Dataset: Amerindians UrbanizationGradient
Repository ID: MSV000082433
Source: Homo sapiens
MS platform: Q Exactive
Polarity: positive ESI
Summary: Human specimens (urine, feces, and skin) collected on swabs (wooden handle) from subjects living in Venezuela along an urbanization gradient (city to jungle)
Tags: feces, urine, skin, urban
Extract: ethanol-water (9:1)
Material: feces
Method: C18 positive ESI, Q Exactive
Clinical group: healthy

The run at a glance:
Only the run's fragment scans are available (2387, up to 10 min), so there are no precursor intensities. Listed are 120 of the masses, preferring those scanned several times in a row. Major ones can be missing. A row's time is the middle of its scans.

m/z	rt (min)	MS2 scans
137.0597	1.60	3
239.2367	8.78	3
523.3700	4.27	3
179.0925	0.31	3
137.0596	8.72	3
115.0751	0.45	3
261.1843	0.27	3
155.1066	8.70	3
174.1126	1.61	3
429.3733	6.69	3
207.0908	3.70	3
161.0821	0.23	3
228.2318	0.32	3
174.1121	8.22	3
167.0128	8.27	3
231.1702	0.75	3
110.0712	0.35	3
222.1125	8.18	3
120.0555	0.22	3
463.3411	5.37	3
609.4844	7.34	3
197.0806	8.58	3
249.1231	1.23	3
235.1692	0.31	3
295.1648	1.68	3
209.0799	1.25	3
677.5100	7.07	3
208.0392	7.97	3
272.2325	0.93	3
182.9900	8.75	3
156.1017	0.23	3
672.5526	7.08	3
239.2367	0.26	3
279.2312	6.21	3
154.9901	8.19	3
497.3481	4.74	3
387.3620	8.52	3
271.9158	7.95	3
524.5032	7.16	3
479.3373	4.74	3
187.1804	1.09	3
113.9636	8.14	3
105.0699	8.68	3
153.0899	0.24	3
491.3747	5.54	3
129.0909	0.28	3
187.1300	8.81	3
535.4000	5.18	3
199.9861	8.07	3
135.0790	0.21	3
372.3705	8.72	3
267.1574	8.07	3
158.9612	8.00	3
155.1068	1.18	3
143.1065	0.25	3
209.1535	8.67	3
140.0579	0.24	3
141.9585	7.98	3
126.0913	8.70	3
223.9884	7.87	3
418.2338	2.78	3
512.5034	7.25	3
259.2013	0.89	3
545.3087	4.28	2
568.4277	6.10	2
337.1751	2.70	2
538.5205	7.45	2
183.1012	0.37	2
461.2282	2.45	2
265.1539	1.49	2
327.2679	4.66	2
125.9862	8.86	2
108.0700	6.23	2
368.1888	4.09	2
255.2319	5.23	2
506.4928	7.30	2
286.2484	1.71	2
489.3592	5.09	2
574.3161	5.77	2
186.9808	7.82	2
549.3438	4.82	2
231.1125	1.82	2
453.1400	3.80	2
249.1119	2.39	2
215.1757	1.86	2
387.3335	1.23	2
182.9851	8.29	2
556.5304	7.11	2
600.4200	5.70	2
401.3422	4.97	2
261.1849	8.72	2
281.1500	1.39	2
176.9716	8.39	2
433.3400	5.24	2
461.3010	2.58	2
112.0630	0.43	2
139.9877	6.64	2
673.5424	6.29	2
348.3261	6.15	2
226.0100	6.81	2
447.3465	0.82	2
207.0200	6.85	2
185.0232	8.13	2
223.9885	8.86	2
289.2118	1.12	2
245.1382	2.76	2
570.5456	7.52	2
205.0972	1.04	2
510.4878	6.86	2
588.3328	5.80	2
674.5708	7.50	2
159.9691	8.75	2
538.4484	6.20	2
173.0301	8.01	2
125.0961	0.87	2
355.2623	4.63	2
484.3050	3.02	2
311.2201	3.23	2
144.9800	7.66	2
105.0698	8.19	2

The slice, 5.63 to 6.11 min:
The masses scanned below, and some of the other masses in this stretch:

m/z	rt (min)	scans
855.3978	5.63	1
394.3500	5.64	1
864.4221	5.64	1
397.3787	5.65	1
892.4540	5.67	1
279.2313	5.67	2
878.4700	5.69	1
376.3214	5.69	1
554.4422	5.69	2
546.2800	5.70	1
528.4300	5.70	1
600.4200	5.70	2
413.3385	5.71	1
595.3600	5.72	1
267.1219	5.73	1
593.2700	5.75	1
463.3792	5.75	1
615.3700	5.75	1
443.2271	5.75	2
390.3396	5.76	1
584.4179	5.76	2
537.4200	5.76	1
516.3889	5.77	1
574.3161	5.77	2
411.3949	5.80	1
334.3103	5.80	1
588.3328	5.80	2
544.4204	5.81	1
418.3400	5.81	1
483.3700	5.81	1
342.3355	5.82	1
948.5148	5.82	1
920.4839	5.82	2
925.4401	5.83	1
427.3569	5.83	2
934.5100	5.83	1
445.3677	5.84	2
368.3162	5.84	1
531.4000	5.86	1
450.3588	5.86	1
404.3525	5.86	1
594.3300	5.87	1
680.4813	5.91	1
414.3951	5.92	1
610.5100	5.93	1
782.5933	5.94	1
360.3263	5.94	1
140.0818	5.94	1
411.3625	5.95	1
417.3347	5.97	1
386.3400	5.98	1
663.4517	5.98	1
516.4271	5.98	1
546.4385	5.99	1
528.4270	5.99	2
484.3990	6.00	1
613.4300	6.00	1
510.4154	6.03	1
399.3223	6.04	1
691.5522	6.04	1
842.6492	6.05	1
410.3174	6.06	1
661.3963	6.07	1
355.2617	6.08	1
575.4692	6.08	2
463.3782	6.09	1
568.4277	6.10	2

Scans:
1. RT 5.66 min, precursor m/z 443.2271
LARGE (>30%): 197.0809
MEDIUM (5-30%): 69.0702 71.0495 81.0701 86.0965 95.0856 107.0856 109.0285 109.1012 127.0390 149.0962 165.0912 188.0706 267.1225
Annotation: Fragments with one fitting formula: 109.1012 C8H13+, 107.0856 C8H11+, 95.0856 C7H11+, 86.0965 C5H12N+, 81.0701 C6H9+, 71.0495 C4H7O+, 69.0702 C5H9+.

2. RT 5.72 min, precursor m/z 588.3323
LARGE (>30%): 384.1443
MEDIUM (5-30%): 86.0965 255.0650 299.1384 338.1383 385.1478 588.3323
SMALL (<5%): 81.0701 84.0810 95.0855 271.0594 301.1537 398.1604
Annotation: Formula candidates: C33H50NO6S+, score 0.09. Fragments with one fitting formula: 86.0965 C5H12N+. Commonly read as 86.0965 (leucine or isoleucine immonium), though other structures fit.

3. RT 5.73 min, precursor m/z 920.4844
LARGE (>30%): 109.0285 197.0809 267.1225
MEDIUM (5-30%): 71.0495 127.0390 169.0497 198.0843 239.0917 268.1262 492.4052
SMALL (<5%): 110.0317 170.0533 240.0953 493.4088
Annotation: C44H74NO19+; most likely C44H70O19 as [M+NH4]+. No structure assigned.
Candidates for C44H70O19 [M+NH4]+, with the chance of each: CC(C)C(=O)OCC1OC(OC2(COC(=O)C(C)C)OC(COC(=O)C(C)C)C(OC(=O)C(C)C)C2OC(=O)C(C)C)C(OC(=O)C(C)C)C(OC(=O)C(C)C)C1OC(=O)C(C)C: 0.24; CC(C)C(=O)OCC1OC(OC2OC(COC(=O)C(C)C)C(OC(=O)C(C)C)C(OC(=O)C(C)C)C2OC(=O)C(C)C)C(OC(=O)C(C)C)C(OC(=O)C(C)C)C1OC(=O)C(C)C: 0.11; CC(C)C(=O)OCC1OC(OC2C(COC(=O)C(C)C)OC(OC(=O)C(C)C)C(OC(=O)C(C)C)C2OC(=O)C(C)C)C(OC(=O)C(C)C)C(OC(=O)C(C)C)C1OC(=O)C(C)C: 0.10; CCCC(=O)OCC1OC(OC2C(COC(=O)CCC)OC(OC(=O)CCC)C(OC(=O)CCC)C2OC(=O)CCC)C(OC(=O)CCC)C(OC(=O)CCC)C1OC(=O)CCC: 0.06; CCCC(=O)OCC1OC(OC2(COC(=O)CCC)OC(COC(=O)CCC)C(OC(=O)CCC)C2OC(=O)CCC)C(OC(=O)CCC)C(OC(=O)CCC)C1OC(=O)CCC: 0.06; something else: 0.43
Assigned peaks: m/z 492.4052 C30H54NO4+; m/z 267.1225 C14H19O5+; m/z 239.0917 C12H15O5+; m/z 197.0809 C10H13O4+; m/z 169.0497 C8H9O4+; m/z 127.0390 C6H7O3+; m/z 109.0285 C6H5O2+; m/z 71.0495 C4H7O+

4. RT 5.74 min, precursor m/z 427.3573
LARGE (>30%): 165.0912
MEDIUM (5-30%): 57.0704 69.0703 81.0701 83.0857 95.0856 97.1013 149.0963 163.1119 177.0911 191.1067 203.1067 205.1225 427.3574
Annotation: Tentatively CC(C)=CCCC(C)=CCCC(C)CCCC1(C)CCc2c(C)c(O)c(C)c(C)c2O1 or a related isomer (C29H46O2, [M+H]+).
Candidates for C29H46O2 [M+H]+, with the chance of each: CC(C)=CCCC(C)=CCCC(C)CCCC1(C)CCc2c(C)c(O)c(C)c(C)c2O1: 0.48; something else: 0.52
Assigned peaks: m/z 427.3574 C29H47O2+ (precursor); m/z 205.1225 C13H17O2+; m/z 203.1067 C13H15O2+; m/z 191.1067 C12H15O2+; m/z 177.0911 C11H13O2+; m/z 165.0912 C10H13O2+; m/z 163.1119 C11H15O+; m/z 149.0963 C10H13O+; m/z 97.1013 C7H13+; m/z 95.0856 C7H11+; m/z 83.0857 C6H11+; m/z 81.0701 C6H9+; m/z 69.0703 C5H9+; m/z 57.0704 C4H9+

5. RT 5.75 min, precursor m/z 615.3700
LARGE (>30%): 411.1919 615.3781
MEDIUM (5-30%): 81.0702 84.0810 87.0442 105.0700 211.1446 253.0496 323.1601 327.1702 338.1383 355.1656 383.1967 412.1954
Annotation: Fragments with one fitting formula: 105.0700 C8H9+, 87.0442 C4H7O2+, 84.0810 C5H10N+, 81.0702 C6H9+. Commonly read as 84.0810 (lysine or pipecolate immonium), though other structures fit.

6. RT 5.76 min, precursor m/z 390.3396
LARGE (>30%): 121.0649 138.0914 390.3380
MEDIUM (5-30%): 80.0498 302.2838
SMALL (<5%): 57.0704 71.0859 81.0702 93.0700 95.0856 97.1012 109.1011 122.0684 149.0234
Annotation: C25H44NO2+; most likely C25H43NO2 as [M+H]+. No structure assigned.
Assigned peaks: m/z 390.3380 C25H44NO2+ (precursor); m/z 302.2838 C21H36N+ (loss of C4H8O2); m/z 138.0914 C8H12NO+; m/z 121.0649 C8H9O+; m/z 80.0498 C5H6N+

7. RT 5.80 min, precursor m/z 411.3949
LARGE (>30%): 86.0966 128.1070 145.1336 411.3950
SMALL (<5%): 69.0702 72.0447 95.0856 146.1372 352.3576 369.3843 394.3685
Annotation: C25H51N2O2+; most likely C25H50N2O2 as [M+H]+. No structure assigned.
Candidates for C25H50N2O2 [M+H]+, with the chance of each: CCCCCCCCCCCCCCCCCC(=O)NCCCCCNC(C)=O (in silico): 0.21; something else: 0.79
Assigned peaks: m/z 411.3950 C25H51N2O2+ (precursor); m/z 369.3843 C23H49N2O+ (loss of C2H2O); m/z 352.3576 C23H46NO+ (loss of C2H5NO); m/z 145.1336 C7H17N2O+; m/z 128.1070 C7H14NO+; m/z 86.0966 C5H12N+; m/z 72.0447 C3H6NO+

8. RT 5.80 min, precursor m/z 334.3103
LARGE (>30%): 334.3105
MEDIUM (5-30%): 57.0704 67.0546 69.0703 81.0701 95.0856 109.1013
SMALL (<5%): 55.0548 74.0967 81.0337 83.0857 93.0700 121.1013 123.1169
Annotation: Ion formula C22H40NO+; adduct and structure open. Likely class: Fatty Acyls.
Assigned peaks: m/z 334.3105 C22H40NO+ (precursor); m/z 123.1169 C9H15+; m/z 109.1013 C8H13+; m/z 95.0856 C7H11+; m/z 93.0700 C7H9+; m/z 83.0857 C6H11+; m/z 81.0701 C6H9+; m/z 81.0337 C5H5O+; m/z 74.0967 C4H12N+; m/z 69.0703 C5H9+; m/z 67.0546 C5H7+; m/z 57.0704 C4H9+; m/z 55.0548 C4H7+

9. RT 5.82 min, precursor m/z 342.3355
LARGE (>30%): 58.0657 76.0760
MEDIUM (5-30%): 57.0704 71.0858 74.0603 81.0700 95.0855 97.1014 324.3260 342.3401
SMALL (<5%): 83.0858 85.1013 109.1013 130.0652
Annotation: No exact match. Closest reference: Lauric isopropanolamide, CCCCCCCCCCCC(=O)NCC(C)O ([M+H]+ 258.2428), shifted by +84.0939 (+C6H12). That gives C21H43NO2 ([M+H]+). Reads as C6H12 more (longer chain).
Assigned peaks: m/z 342.3401 C21H44NO2+ (precursor); m/z 324.3260 C21H42NO+ (loss of H2O); m/z 109.1013 C8H13+; m/z 95.0855 C7H11+; m/z 85.1013 C6H13+; m/z 83.0858 C6H11+; m/z 81.0700 C6H9+; m/z 76.0760 C3H10NO+; m/z 71.0858 C5H11+; m/z 58.0657 C3H8N+; m/z 57.0704 C4H9+

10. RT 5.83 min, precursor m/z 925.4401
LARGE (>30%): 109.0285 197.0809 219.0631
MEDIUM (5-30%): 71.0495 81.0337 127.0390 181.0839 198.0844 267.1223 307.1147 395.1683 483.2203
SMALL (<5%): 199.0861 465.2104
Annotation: Elutes with scan 3, and together they fit one molecule, C44H70O19, as [M+NH4]+ there and [M+Na]+ here. So this ion is probably C44H70NaO19+.
Candidates for C44H70O19 [M+Na]+, with the chance of each: CC(C)C(=O)OCC1OC(OC2(COC(=O)C(C)C)OC(COC(=O)C(C)C)C(OC(=O)C(C)C)C2OC(=O)C(C)C)C(OC(=O)C(C)C)C(OC(=O)C(C)C)C1OC(=O)C(C)C: 0.24; CCCC(=O)OCC1OC(OC2C(COC(=O)CCC)OC(COC(=O)CCC)(OC(=O)CCC)C2OC(=O)CCC)C(OC(=O)CCC)C(OC(=O)CCC)C1OC(=O)CCC: 0.11; CC(C)C(=O)OCC1OC(OC2C(COC(=O)C(C)C)OC(OC(=O)C(C)C)C(OC(=O)C(C)C)C2OC(=O)C(C)C)C(OC(=O)C(C)C)C(OC(=O)C(C)C)C1OC(=O)C(C)C: 0.08; CC(C)C(=O)OCC1OC(OC2OC(COC(=O)C(C)C)C(OC(=O)C(C)C)C(OC(=O)C(C)C)C2OC(=O)C(C)C)C(OC(=O)C(C)C)C(OC(=O)C(C)C)C1OC(=O)C(C)C: 0.07; CCCC(=O)OCC1OC(OC2(COC(=O)CCC)OC(COC(=O)CCC)C(OC(=O)CCC)C2OC(=O)CCC)C(OC(=O)CCC)C(OC(=O)CCC)C1OC(=O)CCC: 0.07; something else: 0.43
Assigned peaks: m/z 307.1147 C14H20NaO6+; m/z 267.1223 C14H19O5+; m/z 219.0631 C10H12NaO4+; m/z 197.0809 C10H13O4+; m/z 181.0839 C8H14NaO3+; m/z 127.0390 C6H7O3+; m/z 109.0285 C6H5O2+; m/z 81.0337 C5H5O+; m/z 71.0495 C4H7O+

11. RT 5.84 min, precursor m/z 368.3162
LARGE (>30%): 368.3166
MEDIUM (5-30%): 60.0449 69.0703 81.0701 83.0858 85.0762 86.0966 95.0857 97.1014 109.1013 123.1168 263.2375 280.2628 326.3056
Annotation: Ion formula C22H42NO3+; adduct and structure open.
Assigned peaks: m/z 368.3166 C22H42NO3+ (precursor); m/z 326.3056 C20H40NO2+ (loss of C2H2O); m/z 280.2628 C18H34NO+ (loss of C4H8O2); m/z 263.2375 C18H31O+; m/z 123.1168 C9H15+; m/z 109.1013 C8H13+; m/z 97.1014 C7H13+; m/z 95.0857 C7H11+; m/z 86.0966 C5H12N+; m/z 83.0858 C6H11+; m/z 81.0701 C6H9+; m/z 69.0703 C5H9+; m/z 60.0449 C2H6NO+

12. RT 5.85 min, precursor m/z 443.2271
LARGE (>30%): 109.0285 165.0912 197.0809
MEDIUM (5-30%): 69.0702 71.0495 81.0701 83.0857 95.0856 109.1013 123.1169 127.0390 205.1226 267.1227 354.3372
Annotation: Ion formula probably C22H35O9+.
Assigned peaks: m/z 267.1227 C14H19O5+; m/z 205.1226 C13H17O2+; m/z 197.0809 C10H13O4+; m/z 165.0912 C10H13O2+; m/z 127.0390 C6H7O3+; m/z 123.1169 C9H15+; m/z 109.1013 C8H13+; m/z 109.0285 C6H5O2+; m/z 95.0856 C7H11+; m/z 83.0857 C6H11+; m/z 81.0701 C6H9+; m/z 71.0495 C4H7O+; m/z 69.0702 C5H9+

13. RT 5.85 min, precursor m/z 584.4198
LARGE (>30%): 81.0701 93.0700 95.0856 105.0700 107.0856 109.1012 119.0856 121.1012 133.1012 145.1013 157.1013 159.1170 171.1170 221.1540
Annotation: Fragments with one fitting formula: 171.1170 C13H15+, 159.1170 C12H15+, 157.1013 C12H13+, 145.1013 C11H13+, 133.1012 C10H13+, 119.0856 C9H11+, 109.1012 C8H13+, 107.0856 C8H11+, 105.0700 C8H9+, 95.0856 C7H11+, 93.0700 C7H9+, 81.0701 C6H9+.

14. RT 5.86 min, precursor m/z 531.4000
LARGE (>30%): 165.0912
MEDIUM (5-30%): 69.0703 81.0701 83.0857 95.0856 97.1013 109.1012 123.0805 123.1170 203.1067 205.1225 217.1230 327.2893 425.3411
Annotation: Formula candidates: C28H55N2O7+, score 0.27. Fragments with one fitting formula: 123.1170 C9H15+, 109.1012 C8H13+, 97.1013 C7H13+, 95.0856 C7H11+, 83.0857 C6H11+, 81.0701 C6H9+, 69.0703 C5H9+.

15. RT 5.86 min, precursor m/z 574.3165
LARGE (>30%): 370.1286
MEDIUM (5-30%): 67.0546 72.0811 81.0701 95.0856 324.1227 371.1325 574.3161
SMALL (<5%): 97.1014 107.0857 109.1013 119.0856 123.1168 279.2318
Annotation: Formula candidates: C35H44NO6+, score 0.19. Fragments with one fitting formula: 95.0856 C7H11+, 81.0701 C6H9+, 72.0811 C4H10N+, 67.0546 C5H7+.

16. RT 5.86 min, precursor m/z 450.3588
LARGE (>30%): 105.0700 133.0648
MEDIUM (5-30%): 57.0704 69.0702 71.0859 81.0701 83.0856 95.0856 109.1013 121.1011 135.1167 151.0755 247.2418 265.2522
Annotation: C27H48NO4+; most likely C27H44O4 as [M+NH4]+. No structure assigned.
Assigned peaks: m/z 265.2522 C18H33O+; m/z 247.2418 C18H31+; m/z 151.0755 C9H11O2+; m/z 135.1167 C10H15+; m/z 133.0648 C9H9O+; m/z 109.1013 C8H13+; m/z 105.0700 C8H9+; m/z 95.0856 C7H11+; m/z 83.0856 C6H11+; m/z 81.0701 C6H9+; m/z 71.0859 C5H11+; m/z 69.0702 C5H9+; m/z 57.0704 C4H9+

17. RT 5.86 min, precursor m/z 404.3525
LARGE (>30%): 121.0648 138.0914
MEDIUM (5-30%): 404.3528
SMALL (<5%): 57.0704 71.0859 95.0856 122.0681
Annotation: C26H46NO2+; most likely C26H45NO2 as [M+H]+. No structure assigned.
Assigned peaks: m/z 404.3528 C26H46NO2+ (precursor); m/z 138.0914 C8H12NO+; m/z 121.0648 C8H9O+

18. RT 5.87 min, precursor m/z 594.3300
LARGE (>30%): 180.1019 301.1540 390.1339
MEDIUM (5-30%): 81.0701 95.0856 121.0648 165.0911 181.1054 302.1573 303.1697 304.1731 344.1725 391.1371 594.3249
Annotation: Formula candidates: C28H52NO10S+, score 0.13. Fragments with one fitting formula: 95.0856 C7H11+, 81.0701 C6H9+.

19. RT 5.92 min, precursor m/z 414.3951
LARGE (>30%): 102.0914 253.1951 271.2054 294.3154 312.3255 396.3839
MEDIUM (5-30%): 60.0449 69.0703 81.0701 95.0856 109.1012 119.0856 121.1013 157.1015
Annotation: Neutral losses: H2O to 396.3839. Fragments with one fitting formula: 157.1015 C12H13+, 119.0856 C9H11+, 109.1012 C8H13+, 95.0856 C7H11+, 81.0701 C6H9+, 69.0703 C5H9+, 60.0449 C2H6NO+.

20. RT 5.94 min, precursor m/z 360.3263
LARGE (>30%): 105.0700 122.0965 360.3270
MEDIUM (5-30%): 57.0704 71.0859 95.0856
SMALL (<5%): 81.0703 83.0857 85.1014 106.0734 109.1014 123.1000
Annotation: C24H42NO+; most likely C24H41NO as [M+H]+. No structure assigned.
Assigned peaks: m/z 360.3270 C24H42NO+ (precursor); m/z 122.0965 C8H12N+; m/z 105.0700 C8H9+; m/z 95.0856 C7H11+; m/z 85.1014 C6H13+; m/z 71.0859 C5H11+; m/z 57.0704 C4H9+

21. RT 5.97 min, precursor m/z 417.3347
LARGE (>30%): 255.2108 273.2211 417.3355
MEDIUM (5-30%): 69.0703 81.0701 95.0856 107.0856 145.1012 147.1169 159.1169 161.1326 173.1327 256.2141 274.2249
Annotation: Putatively Tigogenin (C27H44O3, [M+H]+): CC1CCC2(OC1)OC1CC3C4CCC5CC(O)CCC5(C)C4CCC3(C)C1C2C.
Assigned peaks: m/z 417.3355 C27H45O3+ (precursor); m/z 273.2211 C19H29O+; m/z 255.2108 C19H27+; m/z 173.1327 C13H17+; m/z 161.1326 C12H17+; m/z 159.1169 C12H15+; m/z 147.1169 C11H15+; m/z 145.1012 C11H13+; m/z 107.0856 C8H11+; m/z 95.0856 C7H11+; m/z 81.0701 C6H9+; m/z 69.0703 C5H9+

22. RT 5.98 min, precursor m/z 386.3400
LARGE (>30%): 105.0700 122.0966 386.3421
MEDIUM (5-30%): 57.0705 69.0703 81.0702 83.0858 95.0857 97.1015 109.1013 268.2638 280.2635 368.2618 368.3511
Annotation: A weak lead: FA 18:1 amide of phenethylamine, C26H43NO, [M+H]+.
Assigned peaks: m/z 386.3421 C26H44NO+ (precursor); m/z 280.2635 C18H34NO+; m/z 268.2638 C17H34NO+; m/z 122.0966 C8H12N+; m/z 109.1013 C8H13+; m/z 105.0700 C8H9+; m/z 97.1015 C7H13+; m/z 95.0857 C7H11+; m/z 83.0858 C6H11+; m/z 81.0702 C6H9+; m/z 69.0703 C5H9+; m/z 57.0705 C4H9+

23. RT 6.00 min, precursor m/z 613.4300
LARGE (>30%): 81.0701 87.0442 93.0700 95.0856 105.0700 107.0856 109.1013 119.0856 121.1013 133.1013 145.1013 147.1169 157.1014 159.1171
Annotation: Formula candidates: C34H61O9+, score 0.44. Fragments with one fitting formula: 159.1171 C12H15+, 157.1014 C12H13+, 147.1169 C11H15+, 145.1013 C11H13+, 133.1013 C10H13+, 119.0856 C9H11+, 109.1013 C8H13+, 107.0856 C8H11+, 105.0700 C8H9+, 95.0856 C7H11+, 93.0700 C7H9+, 87.0442 C4H7O2+, 81.0701 C6H9+.

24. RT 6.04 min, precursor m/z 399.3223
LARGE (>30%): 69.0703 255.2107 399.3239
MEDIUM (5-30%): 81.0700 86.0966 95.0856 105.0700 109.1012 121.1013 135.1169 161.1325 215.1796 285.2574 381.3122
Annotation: Appears at about the same time as scan 21, and together they fit one molecule, C27H44O3, as [M+H]+ there and [M+H-H2O]+ here. From this scan alone: C22H43N2O4+ fits the precursor's mass; [M+H]+ of C22H42N2O4. Structure not assigned.
Assigned peaks: m/z 399.3239 C22H43N2O4+ (precursor); m/z 381.3122 C22H41N2O3+ (loss of H2O); m/z 285.2574 C21H33+; m/z 255.2107 C19H27+; m/z 215.1796 C16H23+; m/z 161.1325 C12H17+; m/z 135.1169 C10H15+; m/z 109.1012 C8H13+; m/z 105.0700 C8H9+; m/z 95.0856 C7H11+; m/z 86.0966 C5H12N+; m/z 81.0700 C6H9+; m/z 69.0703 C5H9+

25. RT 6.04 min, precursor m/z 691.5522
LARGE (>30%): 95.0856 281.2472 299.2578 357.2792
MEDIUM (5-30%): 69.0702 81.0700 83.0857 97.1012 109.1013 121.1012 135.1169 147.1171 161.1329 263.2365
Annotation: Formula candidates: C42H75O7+, score 0.48. Fragments with one fitting formula: 161.1329 C12H17+, 147.1171 C11H15+, 135.1169 C10H15+, 109.1013 C8H13+, 97.1012 C7H13+, 95.0856 C7H11+, 83.0857 C6H11+, 81.0700 C6H9+, 69.0702 C5H9+.

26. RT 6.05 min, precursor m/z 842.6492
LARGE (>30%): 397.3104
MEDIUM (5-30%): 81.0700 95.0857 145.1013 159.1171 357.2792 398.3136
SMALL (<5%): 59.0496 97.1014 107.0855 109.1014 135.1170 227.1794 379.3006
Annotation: Fragments with one fitting formula: 159.1171 C12H15+, 145.1013 C11H13+, 95.0857 C7H11+, 81.0700 C6H9+.

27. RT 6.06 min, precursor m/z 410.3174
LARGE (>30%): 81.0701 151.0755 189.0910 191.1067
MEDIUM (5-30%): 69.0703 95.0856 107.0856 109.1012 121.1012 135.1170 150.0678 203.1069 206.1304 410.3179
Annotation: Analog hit: delta-Tocotrienol | CC(C)=CCCC(C)=CCCC(C)=CCCC1(C)CCc2cc(O)cc(C)c2O1 | [M]+ | delta +14.0157 | +CH2. Ion formula C28H42O2+. Likely change: one more CH2 (methylated form or homolog). The link is tentative.
Assigned peaks: m/z 410.3179 C28H42O2+ (precursor); m/z 206.1304 C13H18O2+•; m/z 203.1069 C13H15O2+; m/z 191.1067 C12H15O2+; m/z 189.0910 C12H13O2+; m/z 151.0755 C9H11O2+; m/z 135.1170 C10H15+; m/z 109.1012 C8H13+; m/z 107.0856 C8H11+; m/z 95.0856 C7H11+; m/z 81.0701 C6H9+; m/z 69.0703 C5H9+

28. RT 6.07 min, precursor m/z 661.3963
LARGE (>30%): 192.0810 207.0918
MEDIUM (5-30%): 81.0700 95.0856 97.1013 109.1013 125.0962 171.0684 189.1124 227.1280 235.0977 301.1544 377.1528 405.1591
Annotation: Fragments with one fitting formula: 109.1013 C8H13+, 97.1013 C7H13+, 95.0856 C7H11+, 81.0700 C6H9+.

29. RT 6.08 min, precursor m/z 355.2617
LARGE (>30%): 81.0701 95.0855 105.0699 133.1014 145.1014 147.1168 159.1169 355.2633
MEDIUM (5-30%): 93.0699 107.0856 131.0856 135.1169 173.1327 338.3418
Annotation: C24H35O2+; most likely C24H38O4 as [M+H-2H2O]+. No structure assigned.
Assigned peaks: m/z 355.2633 C24H35O2+ (precursor); m/z 173.1327 C13H17+; m/z 159.1169 C12H15+; m/z 147.1168 C11H15+; m/z 145.1014 C11H13+; m/z 135.1169 C10H15+; m/z 133.1014 C10H13+; m/z 131.0856 C10H11+; m/z 107.0856 C8H11+; m/z 105.0699 C8H9+; m/z 95.0855 C7H11+; m/z 93.0699 C7H9+; m/z 81.0701 C6H9+

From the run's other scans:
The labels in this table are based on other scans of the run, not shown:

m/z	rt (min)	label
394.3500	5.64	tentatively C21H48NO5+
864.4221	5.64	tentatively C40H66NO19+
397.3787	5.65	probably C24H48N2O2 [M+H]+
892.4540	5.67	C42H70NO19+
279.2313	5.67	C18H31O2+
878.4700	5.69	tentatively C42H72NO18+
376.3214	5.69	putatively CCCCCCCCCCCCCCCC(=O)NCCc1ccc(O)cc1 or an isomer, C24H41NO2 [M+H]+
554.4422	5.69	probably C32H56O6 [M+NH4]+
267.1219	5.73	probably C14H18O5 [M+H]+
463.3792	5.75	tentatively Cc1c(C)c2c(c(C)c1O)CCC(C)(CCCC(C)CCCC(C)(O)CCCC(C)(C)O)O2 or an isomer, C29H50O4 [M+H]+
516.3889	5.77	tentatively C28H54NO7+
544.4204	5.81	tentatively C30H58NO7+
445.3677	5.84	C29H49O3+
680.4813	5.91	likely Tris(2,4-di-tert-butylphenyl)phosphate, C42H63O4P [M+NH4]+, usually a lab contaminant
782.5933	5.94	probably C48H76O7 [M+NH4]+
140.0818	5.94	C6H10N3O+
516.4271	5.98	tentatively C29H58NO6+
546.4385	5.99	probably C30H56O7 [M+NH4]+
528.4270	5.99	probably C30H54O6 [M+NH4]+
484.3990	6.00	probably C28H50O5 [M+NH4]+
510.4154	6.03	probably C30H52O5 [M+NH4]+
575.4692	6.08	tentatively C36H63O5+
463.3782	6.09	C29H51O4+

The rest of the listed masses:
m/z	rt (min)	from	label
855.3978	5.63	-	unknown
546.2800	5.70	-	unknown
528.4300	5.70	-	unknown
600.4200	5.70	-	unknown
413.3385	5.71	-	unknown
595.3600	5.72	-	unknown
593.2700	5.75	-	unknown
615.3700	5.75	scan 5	unknown
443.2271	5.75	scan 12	tentatively C22H35O9+
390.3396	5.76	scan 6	probably C25H43NO2 [M+H]+
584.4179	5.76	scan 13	unknown
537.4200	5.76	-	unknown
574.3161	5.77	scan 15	unknown
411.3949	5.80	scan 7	probably C25H50N2O2 [M+H]+
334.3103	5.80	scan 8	C22H40NO+
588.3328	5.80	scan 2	unknown
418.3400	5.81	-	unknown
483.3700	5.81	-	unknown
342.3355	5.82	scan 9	probably C21H43NO2 [M+H]+
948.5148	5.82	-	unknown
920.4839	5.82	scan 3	probably C44H70O19 [M+NH4]+
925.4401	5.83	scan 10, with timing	probably [M+Na]+ of the molecule that gives 920.4839 (C44H70O19)
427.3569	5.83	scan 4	tentatively CC(C)=CCCC(C)=CCCC(C)CCCC1(C)CCc2c(C)c(O)c(C)c(C)c2O1 or an isomer, C29H46O2 [M+H]+
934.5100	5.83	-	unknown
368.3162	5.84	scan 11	C22H42NO3+
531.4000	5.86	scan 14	unknown
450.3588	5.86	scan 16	probably C27H44O4 [M+NH4]+
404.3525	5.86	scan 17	probably C26H45NO2 [M+H]+
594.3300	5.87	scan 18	unknown
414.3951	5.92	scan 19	unknown
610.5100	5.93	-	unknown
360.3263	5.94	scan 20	probably C24H41NO [M+H]+
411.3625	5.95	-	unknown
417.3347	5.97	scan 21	putatively Tigogenin, C27H44O3 [M+H]+
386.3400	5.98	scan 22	tentatively FA 18:1 amide of phenethylamine, C26H43NO [M+H]+
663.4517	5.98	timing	probably [M+H]+ of the molecule that gives 680.4813 (likely Tris(2,4-di-tert-butylphenyl)phosphate), usually a lab contaminant
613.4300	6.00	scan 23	unknown
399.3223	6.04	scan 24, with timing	probably C22H42N2O4 [M+H]+, though it may just be [M+H-H2O]+ of the molecule that gives 417.3347 (putatively Tigogenin)
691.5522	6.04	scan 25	unknown
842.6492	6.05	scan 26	unknown
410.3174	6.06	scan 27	C28H42O2+
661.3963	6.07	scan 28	unknown
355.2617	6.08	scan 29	probably C24H38O4 [M+H-2H2O]+
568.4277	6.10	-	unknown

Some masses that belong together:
- At 5.82 min, 2 masses probably come from one molecule, C44H70O19: 920.4839 [M+NH4]+ and 925.4401 [M+Na]+.
- At 5.91 min, 2 masses probably come from one molecule, likely Tris(2,4-di-tert-butylphenyl)phosphate (C42H63O4P), usually a lab contaminant: 680.4813 [M+NH4]+ and 663.4517 [M+H]+.